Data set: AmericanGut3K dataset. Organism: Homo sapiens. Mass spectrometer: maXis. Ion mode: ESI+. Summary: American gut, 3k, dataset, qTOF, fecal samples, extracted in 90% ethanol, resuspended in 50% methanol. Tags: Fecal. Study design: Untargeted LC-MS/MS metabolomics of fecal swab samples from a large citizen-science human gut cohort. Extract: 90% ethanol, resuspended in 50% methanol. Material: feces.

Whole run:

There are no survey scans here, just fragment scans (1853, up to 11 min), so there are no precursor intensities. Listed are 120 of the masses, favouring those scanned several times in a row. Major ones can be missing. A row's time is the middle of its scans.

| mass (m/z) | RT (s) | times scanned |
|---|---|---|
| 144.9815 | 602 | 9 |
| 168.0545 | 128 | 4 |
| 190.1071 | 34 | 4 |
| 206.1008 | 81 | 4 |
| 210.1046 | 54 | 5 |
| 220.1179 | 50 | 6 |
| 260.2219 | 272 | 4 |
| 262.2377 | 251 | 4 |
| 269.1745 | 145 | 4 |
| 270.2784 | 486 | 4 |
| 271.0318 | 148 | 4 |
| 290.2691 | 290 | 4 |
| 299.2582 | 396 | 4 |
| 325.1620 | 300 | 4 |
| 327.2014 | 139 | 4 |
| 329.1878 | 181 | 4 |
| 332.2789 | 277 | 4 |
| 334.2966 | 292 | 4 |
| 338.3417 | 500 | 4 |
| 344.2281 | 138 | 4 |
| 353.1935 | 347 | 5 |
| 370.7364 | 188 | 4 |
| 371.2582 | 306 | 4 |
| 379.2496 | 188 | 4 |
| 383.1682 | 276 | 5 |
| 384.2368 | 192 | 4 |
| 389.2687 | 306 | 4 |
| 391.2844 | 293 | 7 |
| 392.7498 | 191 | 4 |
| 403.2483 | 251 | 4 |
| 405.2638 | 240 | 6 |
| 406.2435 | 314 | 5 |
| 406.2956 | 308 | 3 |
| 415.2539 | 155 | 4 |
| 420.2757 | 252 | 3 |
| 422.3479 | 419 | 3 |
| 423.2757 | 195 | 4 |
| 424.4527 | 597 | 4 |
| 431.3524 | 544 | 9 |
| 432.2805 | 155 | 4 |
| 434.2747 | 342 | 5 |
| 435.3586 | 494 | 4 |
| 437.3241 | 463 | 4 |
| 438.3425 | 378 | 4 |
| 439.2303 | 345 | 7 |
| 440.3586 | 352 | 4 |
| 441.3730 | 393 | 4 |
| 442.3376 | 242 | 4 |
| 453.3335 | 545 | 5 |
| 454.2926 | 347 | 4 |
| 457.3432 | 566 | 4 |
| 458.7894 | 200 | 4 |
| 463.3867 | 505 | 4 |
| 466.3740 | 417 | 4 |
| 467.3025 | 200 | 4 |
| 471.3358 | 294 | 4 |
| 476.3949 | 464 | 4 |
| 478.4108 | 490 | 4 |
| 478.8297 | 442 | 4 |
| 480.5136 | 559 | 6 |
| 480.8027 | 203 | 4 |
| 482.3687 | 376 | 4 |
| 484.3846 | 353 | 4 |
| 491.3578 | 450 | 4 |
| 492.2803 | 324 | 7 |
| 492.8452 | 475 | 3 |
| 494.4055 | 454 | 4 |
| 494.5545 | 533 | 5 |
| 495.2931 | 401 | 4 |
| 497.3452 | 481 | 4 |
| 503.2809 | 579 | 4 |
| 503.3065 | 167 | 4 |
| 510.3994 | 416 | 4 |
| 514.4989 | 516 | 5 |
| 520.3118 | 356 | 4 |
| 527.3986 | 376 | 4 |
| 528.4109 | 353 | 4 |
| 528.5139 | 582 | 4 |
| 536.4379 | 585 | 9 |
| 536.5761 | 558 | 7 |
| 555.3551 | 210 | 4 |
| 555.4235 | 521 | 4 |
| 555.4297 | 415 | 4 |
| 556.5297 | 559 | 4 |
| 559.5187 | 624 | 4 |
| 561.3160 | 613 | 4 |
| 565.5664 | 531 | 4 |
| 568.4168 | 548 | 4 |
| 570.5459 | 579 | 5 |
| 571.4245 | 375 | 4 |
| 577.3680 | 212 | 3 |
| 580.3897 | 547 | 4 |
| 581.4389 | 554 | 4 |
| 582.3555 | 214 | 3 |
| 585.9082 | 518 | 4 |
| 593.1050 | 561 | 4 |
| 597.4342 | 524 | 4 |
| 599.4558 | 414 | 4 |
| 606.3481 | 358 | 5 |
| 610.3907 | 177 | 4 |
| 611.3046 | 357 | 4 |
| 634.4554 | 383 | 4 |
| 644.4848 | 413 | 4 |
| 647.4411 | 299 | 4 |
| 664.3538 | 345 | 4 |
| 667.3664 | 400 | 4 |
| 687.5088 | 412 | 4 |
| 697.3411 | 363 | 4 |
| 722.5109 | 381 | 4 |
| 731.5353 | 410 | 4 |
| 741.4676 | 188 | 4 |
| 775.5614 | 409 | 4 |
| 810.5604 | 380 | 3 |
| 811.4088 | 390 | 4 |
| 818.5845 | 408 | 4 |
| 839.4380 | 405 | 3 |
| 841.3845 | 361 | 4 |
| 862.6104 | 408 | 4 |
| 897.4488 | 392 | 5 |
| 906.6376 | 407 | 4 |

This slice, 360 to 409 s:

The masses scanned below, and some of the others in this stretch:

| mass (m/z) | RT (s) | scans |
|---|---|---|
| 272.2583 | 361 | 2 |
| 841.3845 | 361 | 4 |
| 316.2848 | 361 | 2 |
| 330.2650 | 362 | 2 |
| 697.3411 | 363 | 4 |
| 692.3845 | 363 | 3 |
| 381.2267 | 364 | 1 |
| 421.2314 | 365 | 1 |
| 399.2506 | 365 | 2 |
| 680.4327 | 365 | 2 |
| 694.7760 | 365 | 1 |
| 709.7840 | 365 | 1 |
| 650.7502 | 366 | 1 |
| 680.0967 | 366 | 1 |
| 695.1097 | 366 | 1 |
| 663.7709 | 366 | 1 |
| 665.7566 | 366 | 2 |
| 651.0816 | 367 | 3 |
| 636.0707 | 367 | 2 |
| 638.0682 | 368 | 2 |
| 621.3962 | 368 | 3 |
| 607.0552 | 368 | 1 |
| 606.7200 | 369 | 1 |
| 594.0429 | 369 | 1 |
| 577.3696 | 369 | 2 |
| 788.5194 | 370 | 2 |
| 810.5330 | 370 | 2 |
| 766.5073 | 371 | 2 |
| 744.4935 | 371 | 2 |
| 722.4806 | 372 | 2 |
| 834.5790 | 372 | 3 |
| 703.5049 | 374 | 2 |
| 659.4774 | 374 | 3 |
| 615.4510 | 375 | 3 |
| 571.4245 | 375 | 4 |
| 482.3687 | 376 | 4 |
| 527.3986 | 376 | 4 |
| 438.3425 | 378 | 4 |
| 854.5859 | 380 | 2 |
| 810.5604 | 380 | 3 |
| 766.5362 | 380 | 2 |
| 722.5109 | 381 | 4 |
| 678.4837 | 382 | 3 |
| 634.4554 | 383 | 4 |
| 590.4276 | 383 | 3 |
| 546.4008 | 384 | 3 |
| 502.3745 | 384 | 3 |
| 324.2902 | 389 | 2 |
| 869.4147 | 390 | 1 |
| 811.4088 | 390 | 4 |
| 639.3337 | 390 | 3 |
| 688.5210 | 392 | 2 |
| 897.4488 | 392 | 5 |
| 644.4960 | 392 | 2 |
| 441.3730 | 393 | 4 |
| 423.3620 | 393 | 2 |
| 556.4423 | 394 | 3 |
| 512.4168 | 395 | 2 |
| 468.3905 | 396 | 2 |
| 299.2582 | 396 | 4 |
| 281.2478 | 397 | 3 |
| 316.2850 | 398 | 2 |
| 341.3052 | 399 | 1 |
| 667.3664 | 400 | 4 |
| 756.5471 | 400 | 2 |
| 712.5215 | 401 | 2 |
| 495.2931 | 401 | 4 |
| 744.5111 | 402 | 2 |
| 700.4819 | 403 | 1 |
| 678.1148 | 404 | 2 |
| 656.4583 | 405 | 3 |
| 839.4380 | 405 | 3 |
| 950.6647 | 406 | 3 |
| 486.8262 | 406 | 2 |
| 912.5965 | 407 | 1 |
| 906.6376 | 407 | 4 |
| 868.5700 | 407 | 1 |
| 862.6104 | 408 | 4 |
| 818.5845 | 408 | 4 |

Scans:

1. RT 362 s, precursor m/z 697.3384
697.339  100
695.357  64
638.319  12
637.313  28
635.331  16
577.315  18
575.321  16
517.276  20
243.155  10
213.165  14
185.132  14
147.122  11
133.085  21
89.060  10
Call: Best ion formula, uncertain: C33H54NaO14+. A better scan would help confirm this.

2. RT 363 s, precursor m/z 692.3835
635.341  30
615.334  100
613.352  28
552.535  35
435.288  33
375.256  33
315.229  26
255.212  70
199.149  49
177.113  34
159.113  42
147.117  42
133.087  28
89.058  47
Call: Best ion formula, uncertain: C33H58NO14+. A better scan would help confirm this.

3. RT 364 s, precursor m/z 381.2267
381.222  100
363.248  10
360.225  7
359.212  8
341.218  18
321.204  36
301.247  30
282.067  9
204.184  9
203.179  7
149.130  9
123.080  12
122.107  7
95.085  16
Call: Best ion formula, uncertain: C19H34NaO6+. A better scan would help confirm this.

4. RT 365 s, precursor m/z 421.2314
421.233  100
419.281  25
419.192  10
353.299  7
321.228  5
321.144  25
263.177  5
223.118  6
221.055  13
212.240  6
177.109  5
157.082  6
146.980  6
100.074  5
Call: Best ion formula, uncertain: C18H39NaO7P+.

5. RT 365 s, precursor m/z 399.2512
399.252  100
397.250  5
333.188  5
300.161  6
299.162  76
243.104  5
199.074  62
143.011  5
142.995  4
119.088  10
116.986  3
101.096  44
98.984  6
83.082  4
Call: Likely Tri(butoxyethyl)phosphate, CCCCOCCOP(=O)(OCCOCCCC)OCCOCCCC (C18H39O7P, [M+H]+). Class: Organic phosphoric acids and derivatives.
Peak assignments:
399.252 = C18H40O7P+ precursor
299.162 = C12H28O6P+ (*OP(=O)(OCCOCCCC)OCCOCCCC)
101.096 = C6H13O+ (*CCOCCCC)
98.984 = H4O4P+
Possible structures for C18H39O7P [M+H]+ (probability):
87% Tri(butoxyethyl)phosphate, CCCCOCCOP(=O)(OCCOCCCC)OCCOCCCC
3% tris[2-(2-methylpropoxy)ethyl] phosphate, CC(C)COCCOP(=O)(OCCOCC(C)C)OCCOCC(C)C
10% other

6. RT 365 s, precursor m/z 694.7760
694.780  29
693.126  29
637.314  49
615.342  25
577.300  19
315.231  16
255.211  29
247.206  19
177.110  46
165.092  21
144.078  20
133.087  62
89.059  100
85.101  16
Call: Fragments with one fitting formula: 89.059 C4H9O2+, 85.101 C6H13+. Often a marker: 89.059 (polyethylene glycol unit); isomers are possible.

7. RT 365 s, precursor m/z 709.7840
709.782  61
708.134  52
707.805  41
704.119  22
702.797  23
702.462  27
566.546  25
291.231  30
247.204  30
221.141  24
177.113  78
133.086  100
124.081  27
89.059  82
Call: Fragments with one fitting formula: 89.059 C4H9O2+. Often a marker: 89.059 (polyethylene glycol unit); isomers are possible.

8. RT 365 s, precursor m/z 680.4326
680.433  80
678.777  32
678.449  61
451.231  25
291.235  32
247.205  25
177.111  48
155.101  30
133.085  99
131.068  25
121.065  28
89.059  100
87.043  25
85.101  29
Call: Fragments with one fitting formula: 121.065 C8H9O+, 89.059 C4H9O2+, 87.043 C4H7O2+, 85.101 C6H13+. Often a marker: 89.059 (polyethylene glycol unit); isomers are possible.

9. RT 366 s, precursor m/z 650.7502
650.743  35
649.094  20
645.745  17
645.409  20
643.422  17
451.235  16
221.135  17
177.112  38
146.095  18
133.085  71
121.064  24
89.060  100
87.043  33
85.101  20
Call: Fragments with one fitting formula: 89.060 C4H9O2+, 87.043 C4H7O2+, 85.101 C6H13+. Often a marker: 89.060 (polyethylene glycol unit); isomers are possible.

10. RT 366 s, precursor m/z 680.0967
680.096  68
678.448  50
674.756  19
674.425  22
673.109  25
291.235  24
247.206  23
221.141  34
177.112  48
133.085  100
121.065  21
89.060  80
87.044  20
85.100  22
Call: Fragments with one fitting formula: 89.060 C4H9O2+, 87.044 C4H7O2+, 85.100 C6H13+. Often a marker: 89.060 (polyethylene glycol unit); isomers are possible.

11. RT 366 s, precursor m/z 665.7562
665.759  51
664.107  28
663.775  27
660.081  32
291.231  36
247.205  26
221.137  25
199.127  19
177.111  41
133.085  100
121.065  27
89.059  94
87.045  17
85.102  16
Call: Fragments with one fitting formula: 89.059 C4H9O2+, 87.045 C4H7O2+, 85.102 C6H13+. Often a marker: 89.059 (polyethylene glycol unit); isomers are possible.

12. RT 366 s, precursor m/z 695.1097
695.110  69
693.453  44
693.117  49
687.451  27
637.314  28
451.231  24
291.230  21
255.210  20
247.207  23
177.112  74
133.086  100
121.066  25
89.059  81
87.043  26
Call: Fragments with one fitting formula: 89.059 C4H9O2+, 87.043 C4H7O2+. Often a marker: 89.059 (polyethylene glycol unit); isomers are possible.

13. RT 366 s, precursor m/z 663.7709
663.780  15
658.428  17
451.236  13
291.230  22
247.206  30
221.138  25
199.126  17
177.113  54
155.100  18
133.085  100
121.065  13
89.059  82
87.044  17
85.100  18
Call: Fragments with one fitting formula: 121.065 C8H9O+, 89.059 C4H9O2+, 87.044 C4H7O2+, 85.100 C6H13+. Often a marker: 89.059 (polyethylene glycol unit); isomers are possible.

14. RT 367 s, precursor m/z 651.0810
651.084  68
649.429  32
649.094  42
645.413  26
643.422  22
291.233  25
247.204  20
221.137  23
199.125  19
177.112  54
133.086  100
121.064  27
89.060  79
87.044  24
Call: Fragments with one fitting formula: 89.060 C4H9O2+, 87.044 C4H7O2+. Often a marker: 89.060 (polyethylene glycol unit); isomers are possible.

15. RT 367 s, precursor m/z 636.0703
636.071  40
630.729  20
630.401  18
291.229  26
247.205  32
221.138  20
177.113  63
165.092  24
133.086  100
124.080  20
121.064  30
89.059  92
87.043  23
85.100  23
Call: Fragments with one fitting formula: 165.092 C10H13O2+, 89.059 C4H9O2+, 87.043 C4H7O2+. Often a marker: 89.059 (polyethylene glycol unit); isomers are possible.

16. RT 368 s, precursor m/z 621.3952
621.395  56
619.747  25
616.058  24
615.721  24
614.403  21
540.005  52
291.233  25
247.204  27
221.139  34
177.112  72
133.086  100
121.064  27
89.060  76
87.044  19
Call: Fragments with one fitting formula: 89.060 C4H9O2+, 87.044 C4H7O2+. Often a marker: 89.060 (polyethylene glycol unit); isomers are possible.

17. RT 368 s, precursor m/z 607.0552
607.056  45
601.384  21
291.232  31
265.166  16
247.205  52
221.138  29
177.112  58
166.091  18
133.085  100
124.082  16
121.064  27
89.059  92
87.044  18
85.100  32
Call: Fragments with one fitting formula: 89.059 C4H9O2+, 87.044 C4H7O2+, 85.100 C6H13+. Often a marker: 89.059 (polyethylene glycol unit); isomers are possible.

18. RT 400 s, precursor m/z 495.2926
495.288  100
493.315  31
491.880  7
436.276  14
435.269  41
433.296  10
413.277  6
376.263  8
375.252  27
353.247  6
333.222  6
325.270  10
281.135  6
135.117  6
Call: The ion is C25H44NaO8+. A better scan would help confirm this.

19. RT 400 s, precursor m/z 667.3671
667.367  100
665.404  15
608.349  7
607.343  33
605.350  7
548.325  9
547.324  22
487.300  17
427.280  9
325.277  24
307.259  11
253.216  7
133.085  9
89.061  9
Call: Mass differences fit C2H4O2 to 607.343, C6H12O6 to 487.300.

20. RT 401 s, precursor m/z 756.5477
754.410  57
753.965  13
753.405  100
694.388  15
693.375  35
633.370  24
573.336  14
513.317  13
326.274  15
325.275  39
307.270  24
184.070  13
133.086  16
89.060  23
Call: Fragments with one fitting formula: 89.060 C4H9O2+. Often a marker: 89.060 (polyethylene glycol unit); isomers are possible.

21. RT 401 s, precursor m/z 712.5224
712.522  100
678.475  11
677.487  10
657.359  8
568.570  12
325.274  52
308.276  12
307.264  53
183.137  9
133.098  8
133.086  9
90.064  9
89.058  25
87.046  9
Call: Likely formula C36H70O12 ([M+NH4]+, ion C36H74NO12+). A better scan would help confirm this.
Peak assignments:
712.522 = C36H74NO12+ precursor
678.475 = C35H68NO11+
325.274 = C20H37O3+
307.264 = C20H35O2+
183.137 = C11H19O2+

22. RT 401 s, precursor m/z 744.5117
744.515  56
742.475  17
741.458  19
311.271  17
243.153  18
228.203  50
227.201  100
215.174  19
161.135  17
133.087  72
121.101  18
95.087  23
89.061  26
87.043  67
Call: Fragments with one fitting formula: 121.101 C9H13+, 87.043 C4H7O2+.

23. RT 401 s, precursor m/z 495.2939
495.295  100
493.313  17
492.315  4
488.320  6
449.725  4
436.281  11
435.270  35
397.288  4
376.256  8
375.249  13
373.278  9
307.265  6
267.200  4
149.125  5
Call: Likely formula C25H44O8 ([M+Na]+, ion C25H44NaO8+). A better scan would help confirm this.
Peak assignments:
495.295 = C25H44NaO8+ precursor
435.270 = C23H40NaO6+ (loss of C2H4O2)
375.249 = C21H36NaO4+

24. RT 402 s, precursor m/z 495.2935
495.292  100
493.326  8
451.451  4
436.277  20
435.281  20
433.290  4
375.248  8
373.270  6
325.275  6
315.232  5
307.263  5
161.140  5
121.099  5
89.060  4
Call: Best ion formula, uncertain: C25H44NaO8+. A better scan would help confirm this.

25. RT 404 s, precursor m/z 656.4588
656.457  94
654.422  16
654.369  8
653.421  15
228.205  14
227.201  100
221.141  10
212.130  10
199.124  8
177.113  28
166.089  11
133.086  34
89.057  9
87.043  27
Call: The ion is C32H66NO12+. Class: Fatty Acyls. A better scan would help confirm this.
Peak assignments:
656.457 = C32H66NO12+ precursor
227.201 = C14H27O2+
221.141 = C13H19NO2+•

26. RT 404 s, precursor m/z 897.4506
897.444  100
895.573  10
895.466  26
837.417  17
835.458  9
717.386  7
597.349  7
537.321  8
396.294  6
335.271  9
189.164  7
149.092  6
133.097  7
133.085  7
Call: Best ion formula, uncertain: C43H70NaO18+. A better scan would help confirm this.

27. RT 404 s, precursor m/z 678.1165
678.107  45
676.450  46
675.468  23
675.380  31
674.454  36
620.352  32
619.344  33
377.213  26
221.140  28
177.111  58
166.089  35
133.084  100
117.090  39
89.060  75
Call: Fragments with one fitting formula: 89.060 C4H9O2+. Often a marker: 89.060 (polyethylene glycol unit); isomers are possible.

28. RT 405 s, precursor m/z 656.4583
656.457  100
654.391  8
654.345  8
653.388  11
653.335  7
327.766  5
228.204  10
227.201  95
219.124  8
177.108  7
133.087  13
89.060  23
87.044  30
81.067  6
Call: Best ion formula, uncertain: C32H66NO12+.
Peak assignments:
656.457 = C32H66NO12+ precursor
227.201 = C14H27O2+
89.060 = C4H9O2+
87.044 = C4H7O2+

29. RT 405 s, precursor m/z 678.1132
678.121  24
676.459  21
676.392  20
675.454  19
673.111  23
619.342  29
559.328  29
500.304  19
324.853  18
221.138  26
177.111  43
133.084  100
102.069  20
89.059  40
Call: Fragments with one fitting formula: 89.059 C4H9O2+. Often a marker: 89.059 (polyethylene glycol unit); isomers are possible.

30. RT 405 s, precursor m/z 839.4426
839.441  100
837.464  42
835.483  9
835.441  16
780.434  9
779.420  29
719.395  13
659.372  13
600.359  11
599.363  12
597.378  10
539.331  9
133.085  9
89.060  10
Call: Best ion formula, uncertain: C41H68NaO16+. A better scan would help confirm this.
Peak assignments:
839.441 = C41H68NaO16+ precursor
659.372 = C35H56NaO10+
600.359 = C33H53NaO8+•
599.363 = C28H55O13+
597.378 = C34H54NaO7+
539.331 = C31H48NaO6+
89.060 = C4H9O2+

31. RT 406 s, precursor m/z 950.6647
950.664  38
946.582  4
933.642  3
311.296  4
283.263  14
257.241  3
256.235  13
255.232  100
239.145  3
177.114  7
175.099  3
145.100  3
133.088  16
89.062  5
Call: Tentatively CCCCCCCCCCCCCC(=O)OCCOCCOCCOCCOCCOCCOCCOCCOCCOCCOCCOCCOCCOCCOCCOCCO or a related isomer (C46H92O18, [M+NH4]+). Class: Fatty Acyls. A better scan would help confirm this.
Peak assignments:
950.664 = C46H96NO18+ precursor
283.263 = C18H35O2+
255.232 = C16H31O2+

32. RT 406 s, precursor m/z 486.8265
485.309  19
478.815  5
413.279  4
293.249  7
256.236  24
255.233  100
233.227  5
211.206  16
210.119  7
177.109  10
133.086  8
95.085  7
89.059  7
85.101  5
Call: Fragments with one fitting formula: 95.085 C7H11+, 89.059 C4H9O2+, 85.101 C6H13+.

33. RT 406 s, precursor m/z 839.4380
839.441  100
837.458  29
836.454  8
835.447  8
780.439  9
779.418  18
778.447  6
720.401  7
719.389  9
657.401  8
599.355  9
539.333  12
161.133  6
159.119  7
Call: Best ion formula, uncertain: C41H68NaO16+. A better scan would help confirm this.

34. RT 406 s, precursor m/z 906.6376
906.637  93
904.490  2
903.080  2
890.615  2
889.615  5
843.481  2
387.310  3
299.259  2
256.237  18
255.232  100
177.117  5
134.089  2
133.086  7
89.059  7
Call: Likely CCCCCCCCCCCCCC(=O)OCCOCCOCCOCCOCCOCCOCCOCCOCCOCCOCCOCCOCCOCCOCCO or a close isomer (C44H88O17, [M+NH4]+). Class: Fatty Acyls.
Peak assignments:
906.637 = C44H92NO17+ precursor
255.232 = C16H31O2+
89.059 = C4H9O2+

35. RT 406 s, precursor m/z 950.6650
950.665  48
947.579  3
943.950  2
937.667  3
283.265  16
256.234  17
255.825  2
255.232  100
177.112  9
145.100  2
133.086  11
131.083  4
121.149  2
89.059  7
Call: Tentatively CCCCCCCCCCCCCC(=O)OCCOCCOCCOCCOCCOCCOCCOCCOCCOCCOCCOCCOCCOCCOCCOCCO or a related isomer (C46H92O18, [M+NH4]+). Class: Fatty Acyls. A better scan would help confirm this.
Peak assignments:
950.665 = C46H96NO18+ precursor
255.232 = C16H31O2+
89.059 = C4H9O2+

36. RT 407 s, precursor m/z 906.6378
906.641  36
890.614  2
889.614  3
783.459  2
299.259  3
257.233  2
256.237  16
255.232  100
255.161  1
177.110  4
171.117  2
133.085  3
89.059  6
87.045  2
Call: Likely CCCCCCCCCCCCCC(=O)OCCOCCOCCOCCOCCOCCOCCOCCOCCOCCOCCOCCOCCOCCOCCO or a close isomer (C44H88O17, [M+NH4]+). Class: Fatty Acyls.
Peak assignments:
906.641 = C44H92NO17+ precursor
255.232 = C16H31O2+
89.059 = C4H9O2+

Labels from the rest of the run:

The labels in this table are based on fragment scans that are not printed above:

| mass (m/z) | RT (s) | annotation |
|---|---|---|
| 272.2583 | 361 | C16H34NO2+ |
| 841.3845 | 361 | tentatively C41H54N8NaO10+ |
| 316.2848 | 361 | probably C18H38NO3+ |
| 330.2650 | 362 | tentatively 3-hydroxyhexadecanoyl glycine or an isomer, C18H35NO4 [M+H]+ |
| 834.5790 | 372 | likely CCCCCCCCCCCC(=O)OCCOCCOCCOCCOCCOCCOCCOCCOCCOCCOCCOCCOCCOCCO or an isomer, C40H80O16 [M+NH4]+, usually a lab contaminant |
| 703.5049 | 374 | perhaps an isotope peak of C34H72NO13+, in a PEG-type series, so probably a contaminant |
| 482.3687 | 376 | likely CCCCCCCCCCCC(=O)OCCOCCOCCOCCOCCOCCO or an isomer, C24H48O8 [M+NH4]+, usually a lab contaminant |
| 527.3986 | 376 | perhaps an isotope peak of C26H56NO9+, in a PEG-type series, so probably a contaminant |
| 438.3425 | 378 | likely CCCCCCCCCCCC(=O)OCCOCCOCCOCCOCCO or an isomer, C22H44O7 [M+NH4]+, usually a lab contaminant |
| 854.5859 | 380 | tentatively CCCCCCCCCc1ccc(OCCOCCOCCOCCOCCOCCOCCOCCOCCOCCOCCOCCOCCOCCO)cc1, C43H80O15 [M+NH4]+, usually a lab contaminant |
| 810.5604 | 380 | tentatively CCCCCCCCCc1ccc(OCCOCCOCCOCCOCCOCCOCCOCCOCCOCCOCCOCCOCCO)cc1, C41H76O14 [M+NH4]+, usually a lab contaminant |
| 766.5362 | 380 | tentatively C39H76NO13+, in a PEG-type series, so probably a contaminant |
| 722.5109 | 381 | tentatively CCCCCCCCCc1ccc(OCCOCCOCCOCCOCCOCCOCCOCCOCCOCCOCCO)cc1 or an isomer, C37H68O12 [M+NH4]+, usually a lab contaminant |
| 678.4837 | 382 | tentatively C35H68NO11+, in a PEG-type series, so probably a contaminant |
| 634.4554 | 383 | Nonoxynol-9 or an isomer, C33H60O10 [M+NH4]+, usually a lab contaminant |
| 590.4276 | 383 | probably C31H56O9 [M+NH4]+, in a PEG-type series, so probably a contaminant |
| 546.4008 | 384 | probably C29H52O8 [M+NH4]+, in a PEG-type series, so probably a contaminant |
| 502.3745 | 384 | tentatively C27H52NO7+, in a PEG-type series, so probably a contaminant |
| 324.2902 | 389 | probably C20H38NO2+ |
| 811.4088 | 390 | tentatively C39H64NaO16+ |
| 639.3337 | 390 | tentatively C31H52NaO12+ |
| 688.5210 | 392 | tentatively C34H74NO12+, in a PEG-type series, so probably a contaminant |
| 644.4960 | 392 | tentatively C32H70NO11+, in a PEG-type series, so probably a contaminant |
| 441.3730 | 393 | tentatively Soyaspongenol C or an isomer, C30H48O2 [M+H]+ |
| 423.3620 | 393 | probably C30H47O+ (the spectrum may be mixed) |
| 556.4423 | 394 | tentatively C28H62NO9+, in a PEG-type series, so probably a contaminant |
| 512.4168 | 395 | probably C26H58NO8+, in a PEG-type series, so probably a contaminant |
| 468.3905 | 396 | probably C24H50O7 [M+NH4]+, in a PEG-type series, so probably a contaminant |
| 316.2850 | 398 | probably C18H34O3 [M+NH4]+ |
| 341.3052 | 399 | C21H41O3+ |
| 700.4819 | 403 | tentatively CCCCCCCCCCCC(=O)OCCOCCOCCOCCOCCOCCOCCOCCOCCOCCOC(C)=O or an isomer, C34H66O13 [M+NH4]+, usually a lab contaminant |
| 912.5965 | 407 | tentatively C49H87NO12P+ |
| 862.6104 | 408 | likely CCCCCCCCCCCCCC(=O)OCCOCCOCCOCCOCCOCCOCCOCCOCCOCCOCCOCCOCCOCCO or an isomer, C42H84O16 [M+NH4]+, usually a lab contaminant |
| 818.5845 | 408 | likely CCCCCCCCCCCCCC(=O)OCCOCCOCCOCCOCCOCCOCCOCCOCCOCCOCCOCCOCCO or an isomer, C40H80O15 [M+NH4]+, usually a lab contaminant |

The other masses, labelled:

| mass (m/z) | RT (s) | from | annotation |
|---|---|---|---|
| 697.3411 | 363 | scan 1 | tentatively C33H54NaO14+ |
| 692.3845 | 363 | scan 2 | tentatively C33H58NO14+ |
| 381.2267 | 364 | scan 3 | tentatively C19H34NaO6+ |
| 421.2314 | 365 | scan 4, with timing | probably [M+Na]+ of the molecule that gives 399.2506 (likely Tri(butoxyethyl)phosphate), usually a lab contaminant |
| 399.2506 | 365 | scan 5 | likely Tri(butoxyethyl)phosphate, C18H39O7P [M+H]+, usually a lab contaminant |
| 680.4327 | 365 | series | probably an ethoxylated polymer, one of a series with steps of C2H4O |
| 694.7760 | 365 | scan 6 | no label |
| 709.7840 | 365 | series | probably an ethoxylated polymer, one of a series with steps of C2H4O |
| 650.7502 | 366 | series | probably an ethoxylated polymer, one of a series with steps of C2H4O |
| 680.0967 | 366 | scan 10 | no label |
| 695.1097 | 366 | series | probably an ethoxylated polymer, one of a series with steps of C2H4O |
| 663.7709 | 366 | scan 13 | no label |
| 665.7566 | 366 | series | probably an ethoxylated polymer, one of a series with steps of C2H4O |
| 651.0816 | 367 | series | probably an ethoxylated polymer, one of a series with steps of C2H4O |
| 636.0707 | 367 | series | probably an ethoxylated polymer, one of a series with steps of C2H4O |
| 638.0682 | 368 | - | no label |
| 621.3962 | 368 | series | probably an ethoxylated polymer, one of a series with steps of C2H4O |
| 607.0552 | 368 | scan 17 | no label |
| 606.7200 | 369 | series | probably an ethoxylated polymer, one of a series with steps of C2H4O |
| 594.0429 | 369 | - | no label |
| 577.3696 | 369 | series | probably an ethoxylated polymer, one of a series with steps of C2H4O |
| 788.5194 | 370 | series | probably an ethoxylated polymer, one of a series with steps of C2H4O |
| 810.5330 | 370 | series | probably an ethoxylated polymer, one of a series with steps of C2H4O |
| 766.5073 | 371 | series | probably an ethoxylated polymer, one of a series with steps of C2H4O |
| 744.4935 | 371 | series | probably an ethoxylated polymer, one of a series with steps of C2H4O |
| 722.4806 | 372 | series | probably an ethoxylated polymer, one of a series with steps of C2H4O |
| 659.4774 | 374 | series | probably an ethoxylated polymer, one of a series with steps of C2H4O |
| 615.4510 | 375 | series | probably an ethoxylated polymer, one of a series with steps of C2H4O |
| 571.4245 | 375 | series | probably an ethoxylated polymer, one of a series with steps of C2H4O |
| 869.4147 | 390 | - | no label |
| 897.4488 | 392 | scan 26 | tentatively C43H70NaO18+ |
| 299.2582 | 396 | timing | probably [M+H]+ of the molecule that gives 316.2850 (C18H34O3) |
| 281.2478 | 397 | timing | probably [M+H-H2O]+ of the molecule that gives 316.2850 (C18H34O3) |
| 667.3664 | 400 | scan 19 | no label |
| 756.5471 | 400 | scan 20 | no label |
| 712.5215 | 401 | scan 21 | probably C36H70O12 [M+NH4]+ |
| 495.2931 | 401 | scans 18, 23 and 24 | probably C25H44O8 [M+Na]+ |
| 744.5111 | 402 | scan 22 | no label |
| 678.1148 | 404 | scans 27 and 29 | no label |
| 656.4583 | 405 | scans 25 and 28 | probably C32H66NO12+ |
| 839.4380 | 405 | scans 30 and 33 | tentatively C41H68NaO16+ |
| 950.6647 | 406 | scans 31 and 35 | tentatively CCCCCCCCCCCCCC(=O)OCCOCCOCCOCCOCCOCCOCCOCCOCCOCCOCCOCCOCCOCCOCCOCCO or an isomer, C46H92O18 [M+NH4]+, usually a lab contaminant |
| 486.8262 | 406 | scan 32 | no label |
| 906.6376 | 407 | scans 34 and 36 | likely CCCCCCCCCCCCCC(=O)OCCOCCOCCOCCOCCOCCOCCOCCOCCOCCOCCOCCOCCOCCOCCO or an isomer, C44H88O17 [M+NH4]+, usually a lab contaminant |
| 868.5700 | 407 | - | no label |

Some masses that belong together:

- At 365 s, 2 masses probably come from one molecule, likely Tri(butoxyethyl)phosphate (C18H39O7P), usually a lab contaminant: 399.2506 [M+H]+ and 421.2314 [M+Na]+.
- At 398 s, 3 masses probably come from one molecule, C18H34O3: 316.2850 [M+NH4]+, 299.2582 [M+H]+ and 281.2478 [M+H-H2O]+.